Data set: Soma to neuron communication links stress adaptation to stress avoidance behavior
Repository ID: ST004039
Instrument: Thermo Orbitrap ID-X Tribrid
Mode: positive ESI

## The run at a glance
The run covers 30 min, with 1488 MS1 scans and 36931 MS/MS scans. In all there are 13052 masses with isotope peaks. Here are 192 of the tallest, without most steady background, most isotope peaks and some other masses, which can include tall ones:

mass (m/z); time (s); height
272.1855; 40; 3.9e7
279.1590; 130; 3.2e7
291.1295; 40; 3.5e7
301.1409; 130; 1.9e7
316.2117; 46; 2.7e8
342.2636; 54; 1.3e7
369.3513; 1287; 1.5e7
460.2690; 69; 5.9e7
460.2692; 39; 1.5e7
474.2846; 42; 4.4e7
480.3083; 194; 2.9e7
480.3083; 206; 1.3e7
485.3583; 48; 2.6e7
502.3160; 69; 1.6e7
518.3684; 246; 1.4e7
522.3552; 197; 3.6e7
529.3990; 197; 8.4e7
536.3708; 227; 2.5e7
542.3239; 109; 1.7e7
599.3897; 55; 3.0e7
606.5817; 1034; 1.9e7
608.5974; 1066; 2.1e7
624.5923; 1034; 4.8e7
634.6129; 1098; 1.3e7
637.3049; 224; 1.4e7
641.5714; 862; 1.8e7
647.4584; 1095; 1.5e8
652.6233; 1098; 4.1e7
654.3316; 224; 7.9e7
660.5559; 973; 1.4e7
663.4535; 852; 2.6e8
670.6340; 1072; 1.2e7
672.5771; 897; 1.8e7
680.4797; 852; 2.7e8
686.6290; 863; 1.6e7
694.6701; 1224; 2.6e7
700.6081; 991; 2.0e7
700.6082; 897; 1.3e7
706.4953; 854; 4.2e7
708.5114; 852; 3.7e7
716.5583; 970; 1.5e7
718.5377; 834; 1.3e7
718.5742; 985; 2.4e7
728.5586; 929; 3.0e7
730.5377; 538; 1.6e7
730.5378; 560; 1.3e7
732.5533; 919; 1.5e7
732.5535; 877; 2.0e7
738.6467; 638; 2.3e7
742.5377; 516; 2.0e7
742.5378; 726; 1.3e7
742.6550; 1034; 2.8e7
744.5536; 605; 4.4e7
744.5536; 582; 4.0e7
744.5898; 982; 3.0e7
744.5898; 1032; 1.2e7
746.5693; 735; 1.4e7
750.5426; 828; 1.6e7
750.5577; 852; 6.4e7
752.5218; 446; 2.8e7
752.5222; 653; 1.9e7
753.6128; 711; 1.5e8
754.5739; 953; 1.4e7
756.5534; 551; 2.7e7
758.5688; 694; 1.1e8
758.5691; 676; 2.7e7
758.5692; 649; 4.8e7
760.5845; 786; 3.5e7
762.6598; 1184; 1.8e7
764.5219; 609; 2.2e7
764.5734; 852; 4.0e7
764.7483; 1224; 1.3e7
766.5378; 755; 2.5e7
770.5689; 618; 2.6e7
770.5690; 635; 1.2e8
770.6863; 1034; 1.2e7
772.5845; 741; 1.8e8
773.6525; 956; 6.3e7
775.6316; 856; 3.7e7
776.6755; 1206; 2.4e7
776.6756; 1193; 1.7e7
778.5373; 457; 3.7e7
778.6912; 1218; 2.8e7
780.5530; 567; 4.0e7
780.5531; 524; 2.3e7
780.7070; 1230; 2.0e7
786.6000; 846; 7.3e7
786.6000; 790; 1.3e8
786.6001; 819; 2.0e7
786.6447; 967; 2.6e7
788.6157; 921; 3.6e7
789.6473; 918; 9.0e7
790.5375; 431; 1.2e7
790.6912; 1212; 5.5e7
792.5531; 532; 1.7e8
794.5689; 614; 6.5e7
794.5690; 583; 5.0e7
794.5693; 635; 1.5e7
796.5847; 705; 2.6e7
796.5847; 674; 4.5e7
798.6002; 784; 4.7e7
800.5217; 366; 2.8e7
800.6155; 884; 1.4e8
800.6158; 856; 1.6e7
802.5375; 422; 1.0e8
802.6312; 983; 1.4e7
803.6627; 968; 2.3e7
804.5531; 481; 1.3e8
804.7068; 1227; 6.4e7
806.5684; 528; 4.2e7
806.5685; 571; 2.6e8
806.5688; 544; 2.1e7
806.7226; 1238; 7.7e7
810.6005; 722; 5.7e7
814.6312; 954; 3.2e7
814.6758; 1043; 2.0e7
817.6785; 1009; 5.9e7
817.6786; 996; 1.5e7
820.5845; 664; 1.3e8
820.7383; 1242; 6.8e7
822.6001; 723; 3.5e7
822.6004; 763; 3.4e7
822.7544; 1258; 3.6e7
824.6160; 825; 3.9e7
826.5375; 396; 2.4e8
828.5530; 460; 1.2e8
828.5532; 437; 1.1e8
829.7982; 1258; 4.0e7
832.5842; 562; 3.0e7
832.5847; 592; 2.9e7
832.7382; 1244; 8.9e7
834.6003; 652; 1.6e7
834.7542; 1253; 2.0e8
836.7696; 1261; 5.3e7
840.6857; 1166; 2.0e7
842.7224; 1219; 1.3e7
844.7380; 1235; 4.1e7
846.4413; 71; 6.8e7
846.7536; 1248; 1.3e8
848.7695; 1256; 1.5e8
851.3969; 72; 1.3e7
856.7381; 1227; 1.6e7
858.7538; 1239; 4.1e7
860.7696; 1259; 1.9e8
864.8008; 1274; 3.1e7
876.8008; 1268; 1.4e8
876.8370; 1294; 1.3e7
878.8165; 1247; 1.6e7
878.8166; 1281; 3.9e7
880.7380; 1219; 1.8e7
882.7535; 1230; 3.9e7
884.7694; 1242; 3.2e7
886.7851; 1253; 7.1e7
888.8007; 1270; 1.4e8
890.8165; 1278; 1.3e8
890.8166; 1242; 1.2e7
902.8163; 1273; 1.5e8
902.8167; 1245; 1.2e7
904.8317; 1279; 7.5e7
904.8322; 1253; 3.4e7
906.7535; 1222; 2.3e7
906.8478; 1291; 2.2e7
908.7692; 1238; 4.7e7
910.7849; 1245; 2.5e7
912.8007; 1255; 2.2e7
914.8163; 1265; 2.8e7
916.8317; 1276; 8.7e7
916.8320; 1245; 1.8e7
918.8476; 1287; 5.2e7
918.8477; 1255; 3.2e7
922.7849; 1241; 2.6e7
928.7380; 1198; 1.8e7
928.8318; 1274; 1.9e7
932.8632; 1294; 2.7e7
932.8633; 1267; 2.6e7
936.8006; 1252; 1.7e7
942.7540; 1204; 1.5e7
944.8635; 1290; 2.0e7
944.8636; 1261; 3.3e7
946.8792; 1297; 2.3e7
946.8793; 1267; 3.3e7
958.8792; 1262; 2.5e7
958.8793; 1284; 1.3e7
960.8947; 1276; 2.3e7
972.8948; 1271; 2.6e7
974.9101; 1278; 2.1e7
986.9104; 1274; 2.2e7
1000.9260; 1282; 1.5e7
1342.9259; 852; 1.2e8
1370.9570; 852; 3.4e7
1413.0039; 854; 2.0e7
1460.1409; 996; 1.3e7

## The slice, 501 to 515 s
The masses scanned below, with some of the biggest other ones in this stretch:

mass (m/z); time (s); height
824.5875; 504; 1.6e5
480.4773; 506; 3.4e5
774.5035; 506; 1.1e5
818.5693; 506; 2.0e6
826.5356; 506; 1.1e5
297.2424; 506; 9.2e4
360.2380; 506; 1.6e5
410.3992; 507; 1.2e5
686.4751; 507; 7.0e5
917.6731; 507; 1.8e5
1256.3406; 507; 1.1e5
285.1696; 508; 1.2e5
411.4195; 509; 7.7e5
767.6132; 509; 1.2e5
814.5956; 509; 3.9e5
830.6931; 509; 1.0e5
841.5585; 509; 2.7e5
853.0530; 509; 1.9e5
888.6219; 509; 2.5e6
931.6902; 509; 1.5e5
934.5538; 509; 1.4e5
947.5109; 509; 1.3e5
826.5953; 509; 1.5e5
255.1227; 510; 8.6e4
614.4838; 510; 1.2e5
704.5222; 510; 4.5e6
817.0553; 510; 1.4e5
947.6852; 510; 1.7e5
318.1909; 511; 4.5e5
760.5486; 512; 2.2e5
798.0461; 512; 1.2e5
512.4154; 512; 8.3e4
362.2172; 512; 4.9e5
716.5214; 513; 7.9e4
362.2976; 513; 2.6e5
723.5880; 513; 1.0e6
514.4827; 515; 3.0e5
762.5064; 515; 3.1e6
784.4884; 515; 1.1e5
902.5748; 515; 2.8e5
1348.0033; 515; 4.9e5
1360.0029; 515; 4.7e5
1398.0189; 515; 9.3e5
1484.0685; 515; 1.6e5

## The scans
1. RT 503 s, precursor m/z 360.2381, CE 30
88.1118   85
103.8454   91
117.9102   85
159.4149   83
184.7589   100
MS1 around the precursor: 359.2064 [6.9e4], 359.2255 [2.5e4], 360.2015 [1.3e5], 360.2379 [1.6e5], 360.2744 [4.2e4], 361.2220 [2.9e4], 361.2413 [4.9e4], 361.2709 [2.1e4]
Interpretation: Tentative composition C18H34NO6+. This scan alone may not settle the call. Some main peaks are unassigned, so the spectrum may be mixed. The spectrum may be mixed.

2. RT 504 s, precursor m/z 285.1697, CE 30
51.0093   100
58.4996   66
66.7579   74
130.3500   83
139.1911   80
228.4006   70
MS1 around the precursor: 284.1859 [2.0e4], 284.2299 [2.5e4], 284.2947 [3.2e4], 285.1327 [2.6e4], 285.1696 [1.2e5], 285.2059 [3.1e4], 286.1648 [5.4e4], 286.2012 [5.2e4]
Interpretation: The ion is C15H25O5+. This ion alone may not settle the call. Some main peaks are unassigned, so the spectrum may be mixed.

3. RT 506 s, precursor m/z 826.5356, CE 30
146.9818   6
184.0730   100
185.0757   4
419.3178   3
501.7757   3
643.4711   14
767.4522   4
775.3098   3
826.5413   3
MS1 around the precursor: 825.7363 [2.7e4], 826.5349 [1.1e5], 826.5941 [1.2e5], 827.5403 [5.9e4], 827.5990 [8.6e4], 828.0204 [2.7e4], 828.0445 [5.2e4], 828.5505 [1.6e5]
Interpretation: The ion is C46H78NNaO8P+. Class: Glycerophospholipids. This scan alone may not settle the call. The spectrum may be mixed.
Peak formulas, by exact mass:
- 826.5413: precursor
- 643.4711: C43H63O4+
- 146.9818: C2H5NaO4P+

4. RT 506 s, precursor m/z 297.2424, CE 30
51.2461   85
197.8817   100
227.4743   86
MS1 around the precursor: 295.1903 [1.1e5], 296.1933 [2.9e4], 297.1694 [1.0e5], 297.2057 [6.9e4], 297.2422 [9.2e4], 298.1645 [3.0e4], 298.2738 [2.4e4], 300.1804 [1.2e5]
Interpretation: Tentative composition C18H33O3+. This scan alone may not settle the call. Some main peaks are unassigned, so the spectrum may be mixed. The spectrum may be mixed.

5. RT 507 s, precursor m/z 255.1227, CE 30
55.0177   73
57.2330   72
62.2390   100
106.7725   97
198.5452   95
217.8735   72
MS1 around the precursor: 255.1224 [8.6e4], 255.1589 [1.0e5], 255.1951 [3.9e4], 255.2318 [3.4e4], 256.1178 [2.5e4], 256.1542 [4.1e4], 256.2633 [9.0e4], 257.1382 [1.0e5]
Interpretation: Tentative composition C13H19O5+. This ion alone may not settle the call. Some main peaks are unassigned, so the spectrum may be mixed. The spectrum may be mixed.

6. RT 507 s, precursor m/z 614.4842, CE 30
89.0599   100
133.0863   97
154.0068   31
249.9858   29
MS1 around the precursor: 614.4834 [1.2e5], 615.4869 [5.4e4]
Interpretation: Tentative composition C31H68NO10+.
Peak formulas, by exact mass:
- 133.0863: C6H13O3+
- 89.0599: C4H9O2+
Ranked candidates for C31H64O10 [M+NH4]+:
- 18% CCCCCCCCCCCCCOCCOCCOCCOCCOCCOCCOCCOCCOCCO
- 82% other

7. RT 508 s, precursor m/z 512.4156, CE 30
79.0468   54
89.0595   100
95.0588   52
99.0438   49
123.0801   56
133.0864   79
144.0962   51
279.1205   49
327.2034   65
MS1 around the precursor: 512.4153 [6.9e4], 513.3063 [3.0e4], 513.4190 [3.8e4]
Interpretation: Tentative composition C26H58NO8+.
Peak formulas, by exact mass:
- 133.0864: C6H13O3+
- 123.0801: C8H11O+
- 99.0438: C5H7O2+
- 89.0595: C4H9O2+
Ranked candidates for C26H54O8 [M+NH4]+:
- 39% Dodecylheptaglycol, CCCCCCCCCCCCOCCOCCOCCOCCOCCOCCOCCO
- 61% other

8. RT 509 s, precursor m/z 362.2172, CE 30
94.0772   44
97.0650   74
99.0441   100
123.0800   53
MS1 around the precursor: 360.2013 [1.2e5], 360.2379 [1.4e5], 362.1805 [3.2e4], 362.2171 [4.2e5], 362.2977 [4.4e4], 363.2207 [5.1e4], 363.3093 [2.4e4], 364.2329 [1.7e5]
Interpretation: The ion is C17H32NO7+. This scan alone may not settle the call.
Peak formulas, by exact mass:
- 123.0800: C8H11O+
- 99.0441: C5H7O2+
- 97.0650: C6H9O+
Ranked candidates for C17H28O7 [M+NH4]+:
- 23% [6-oxo-6-(2-prop-2-enoyloxyethoxy)hexyl] 6-hydroxyhexanoate, C=CC(=O)OCCOC(=O)CCCCCOC(=O)CCCCCO
- 77% other

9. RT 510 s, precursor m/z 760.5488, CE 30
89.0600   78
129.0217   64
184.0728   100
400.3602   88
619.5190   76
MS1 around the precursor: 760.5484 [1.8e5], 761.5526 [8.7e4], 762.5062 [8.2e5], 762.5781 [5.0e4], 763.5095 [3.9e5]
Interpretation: Tentative composition C41H79NO9P+. Class: Glycerophospholipids.
Peak formulas, by exact mass:
- 619.5190: C39H72O3P+
- 184.0728: C5H15NO4P+

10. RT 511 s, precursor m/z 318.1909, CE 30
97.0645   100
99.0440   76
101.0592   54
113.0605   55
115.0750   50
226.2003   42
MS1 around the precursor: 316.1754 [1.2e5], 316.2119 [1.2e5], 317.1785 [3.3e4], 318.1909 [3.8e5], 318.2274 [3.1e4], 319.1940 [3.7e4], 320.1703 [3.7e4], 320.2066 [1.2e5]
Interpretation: Tentative composition C15H28NO6+.
Peak formulas, by exact mass:
- 115.0750: C6H11O2+
- 101.0592: C5H9O2+
- 99.0440: C5H7O2+
- 97.0645: C6H9O+

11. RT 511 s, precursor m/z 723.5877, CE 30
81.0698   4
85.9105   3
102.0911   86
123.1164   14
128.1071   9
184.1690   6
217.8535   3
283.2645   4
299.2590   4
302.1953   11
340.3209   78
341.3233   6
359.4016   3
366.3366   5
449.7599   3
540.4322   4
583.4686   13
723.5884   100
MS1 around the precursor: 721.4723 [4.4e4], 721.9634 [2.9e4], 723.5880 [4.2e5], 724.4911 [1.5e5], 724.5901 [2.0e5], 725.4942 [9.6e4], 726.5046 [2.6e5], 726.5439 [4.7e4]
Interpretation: Likely formula C42H78N2O7 ([M+H]+, ion C42H79N2O7+).
Peak formulas, by exact mass:
- 723.5884: precursor
- 583.4686: C33H63N2O6+
- 366.3366: C23H44NO2+
- 340.3209: C21H42NO2+
- 302.1953: C15H28NO5+
- 184.1690: C11H22NO+
- 128.1071: C7H14NO+
- 123.1164: C9H15+
- 102.0911: C5H12NO+
- 81.0698: C6H9+
Ranked candidates for C42H78N2O7 [M+H]+:
- 19% CCCCCCCCCCCCCCCC(=O)OCCN1C(C)(C)CC(OC(=O)CCC(=O)OC2CC(C)(C)N(CCO)C(C)(C)C2)CC1(C)C (in silico)
- 81% other

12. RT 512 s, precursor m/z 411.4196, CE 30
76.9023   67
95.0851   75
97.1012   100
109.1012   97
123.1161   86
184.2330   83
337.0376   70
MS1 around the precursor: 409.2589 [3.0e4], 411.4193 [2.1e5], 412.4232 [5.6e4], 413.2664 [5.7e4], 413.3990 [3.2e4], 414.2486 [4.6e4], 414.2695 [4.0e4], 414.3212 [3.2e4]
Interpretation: Tentative composition C27H55O2+.
Peak formulas, by exact mass:
- 123.1161: C9H15+
- 109.1012: C8H13+
- 97.1012: C7H13+
- 95.0851: C7H11+

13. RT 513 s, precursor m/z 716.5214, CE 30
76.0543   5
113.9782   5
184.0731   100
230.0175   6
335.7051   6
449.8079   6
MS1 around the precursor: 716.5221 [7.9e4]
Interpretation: Tentative composition C39H75NO8P+.
Peak formulas, by exact mass:
- 184.0731: C5H15NO4P+

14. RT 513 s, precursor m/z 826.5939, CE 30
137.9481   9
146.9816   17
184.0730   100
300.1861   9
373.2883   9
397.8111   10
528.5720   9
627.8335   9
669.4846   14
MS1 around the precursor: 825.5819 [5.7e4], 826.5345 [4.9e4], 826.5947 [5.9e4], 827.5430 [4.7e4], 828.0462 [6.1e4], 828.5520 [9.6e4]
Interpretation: Likely formula C46H84NO9P ([M+H]+, ion C46H85NO9P+). Class: Glycerophospholipids. This scan alone may not settle the call.
Peak formulas, by exact mass:
- 669.4846: C38H70O7P+
- 373.2883: C28H37+
- 184.0730: C5H15NO4P+

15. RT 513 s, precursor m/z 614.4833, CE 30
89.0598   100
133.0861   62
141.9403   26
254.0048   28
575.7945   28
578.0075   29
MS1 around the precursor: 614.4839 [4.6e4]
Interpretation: Tentative composition C31H68NO10+.
Peak formulas, by exact mass:
- 133.0861: C6H13O3+
- 89.0598: C4H9O2+
Ranked candidates for C31H64O10 [M+NH4]+:
- 16% CCCCCCCCCCCCCOCCOCCOCCOCCOCCOCCOCCOCCOCCO
- 84% other

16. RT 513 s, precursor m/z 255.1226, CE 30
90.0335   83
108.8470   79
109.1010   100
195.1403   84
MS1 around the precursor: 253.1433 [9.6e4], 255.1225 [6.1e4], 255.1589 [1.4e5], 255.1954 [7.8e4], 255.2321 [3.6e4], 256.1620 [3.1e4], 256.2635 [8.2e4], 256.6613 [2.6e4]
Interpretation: Tentative composition C13H19O5+. This ion alone may not settle the call. Some main peaks are unassigned, so the spectrum may be mixed. The spectrum may be mixed.

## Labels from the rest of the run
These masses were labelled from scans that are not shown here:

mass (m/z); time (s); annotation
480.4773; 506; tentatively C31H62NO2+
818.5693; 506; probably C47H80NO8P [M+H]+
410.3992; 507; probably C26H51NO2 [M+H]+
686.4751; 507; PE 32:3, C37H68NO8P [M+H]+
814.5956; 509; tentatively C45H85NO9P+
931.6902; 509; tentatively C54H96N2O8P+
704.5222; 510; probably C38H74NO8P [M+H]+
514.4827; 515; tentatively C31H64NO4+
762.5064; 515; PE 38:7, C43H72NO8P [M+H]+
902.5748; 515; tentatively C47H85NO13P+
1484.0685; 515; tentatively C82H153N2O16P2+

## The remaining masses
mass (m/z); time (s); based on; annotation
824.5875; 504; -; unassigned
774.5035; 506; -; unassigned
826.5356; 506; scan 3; probably C46H78NNaO8P+ (the spectrum may be mixed)
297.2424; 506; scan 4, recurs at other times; tentatively C18H33O3+ (the spectrum may be mixed) (perhaps background, or a peak's tail)
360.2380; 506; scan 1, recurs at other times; tentatively C18H34NO6+ (the spectrum may be mixed) (perhaps background, or a peak's tail)
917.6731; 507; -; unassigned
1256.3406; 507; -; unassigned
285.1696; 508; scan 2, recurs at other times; probably C15H25O5+ (the spectrum may be mixed) (perhaps background, or a peak's tail)
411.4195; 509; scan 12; tentatively C27H55O2+
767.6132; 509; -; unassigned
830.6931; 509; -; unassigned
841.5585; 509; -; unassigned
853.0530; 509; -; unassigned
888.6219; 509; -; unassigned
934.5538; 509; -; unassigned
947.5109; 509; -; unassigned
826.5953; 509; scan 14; probably C46H84NO9P [M+H]+
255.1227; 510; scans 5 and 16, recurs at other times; tentatively C13H19O5+ (the spectrum may be mixed) (perhaps background, or a peak's tail)
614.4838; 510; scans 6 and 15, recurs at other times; tentatively C31H68NO10+ (perhaps background, or a peak's tail)
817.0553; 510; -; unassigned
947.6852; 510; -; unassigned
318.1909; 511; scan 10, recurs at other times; tentatively C15H28NO6+ (perhaps background, or a peak's tail)
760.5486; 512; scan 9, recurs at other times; tentatively C41H79NO9P+ (perhaps background, or a peak's tail)
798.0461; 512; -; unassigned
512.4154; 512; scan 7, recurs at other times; tentatively C26H58NO8+ (perhaps background, or a peak's tail)
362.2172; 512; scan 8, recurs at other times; probably C17H32NO7+ (perhaps background, or a peak's tail)
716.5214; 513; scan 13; tentatively C39H75NO8P+
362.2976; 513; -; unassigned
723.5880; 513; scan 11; probably C42H78N2O7 [M+H]+
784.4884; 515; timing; probably [M+Na]+ of the molecule that gives 762.5064 (PE 38:7)
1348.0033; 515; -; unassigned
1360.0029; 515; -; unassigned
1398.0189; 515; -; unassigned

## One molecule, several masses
- At 515 s, 2 masses probably come from one molecule, PE 38:7 (C43H72NO8P): 762.5064 [M+H]+ and 784.4884 [M+Na]+.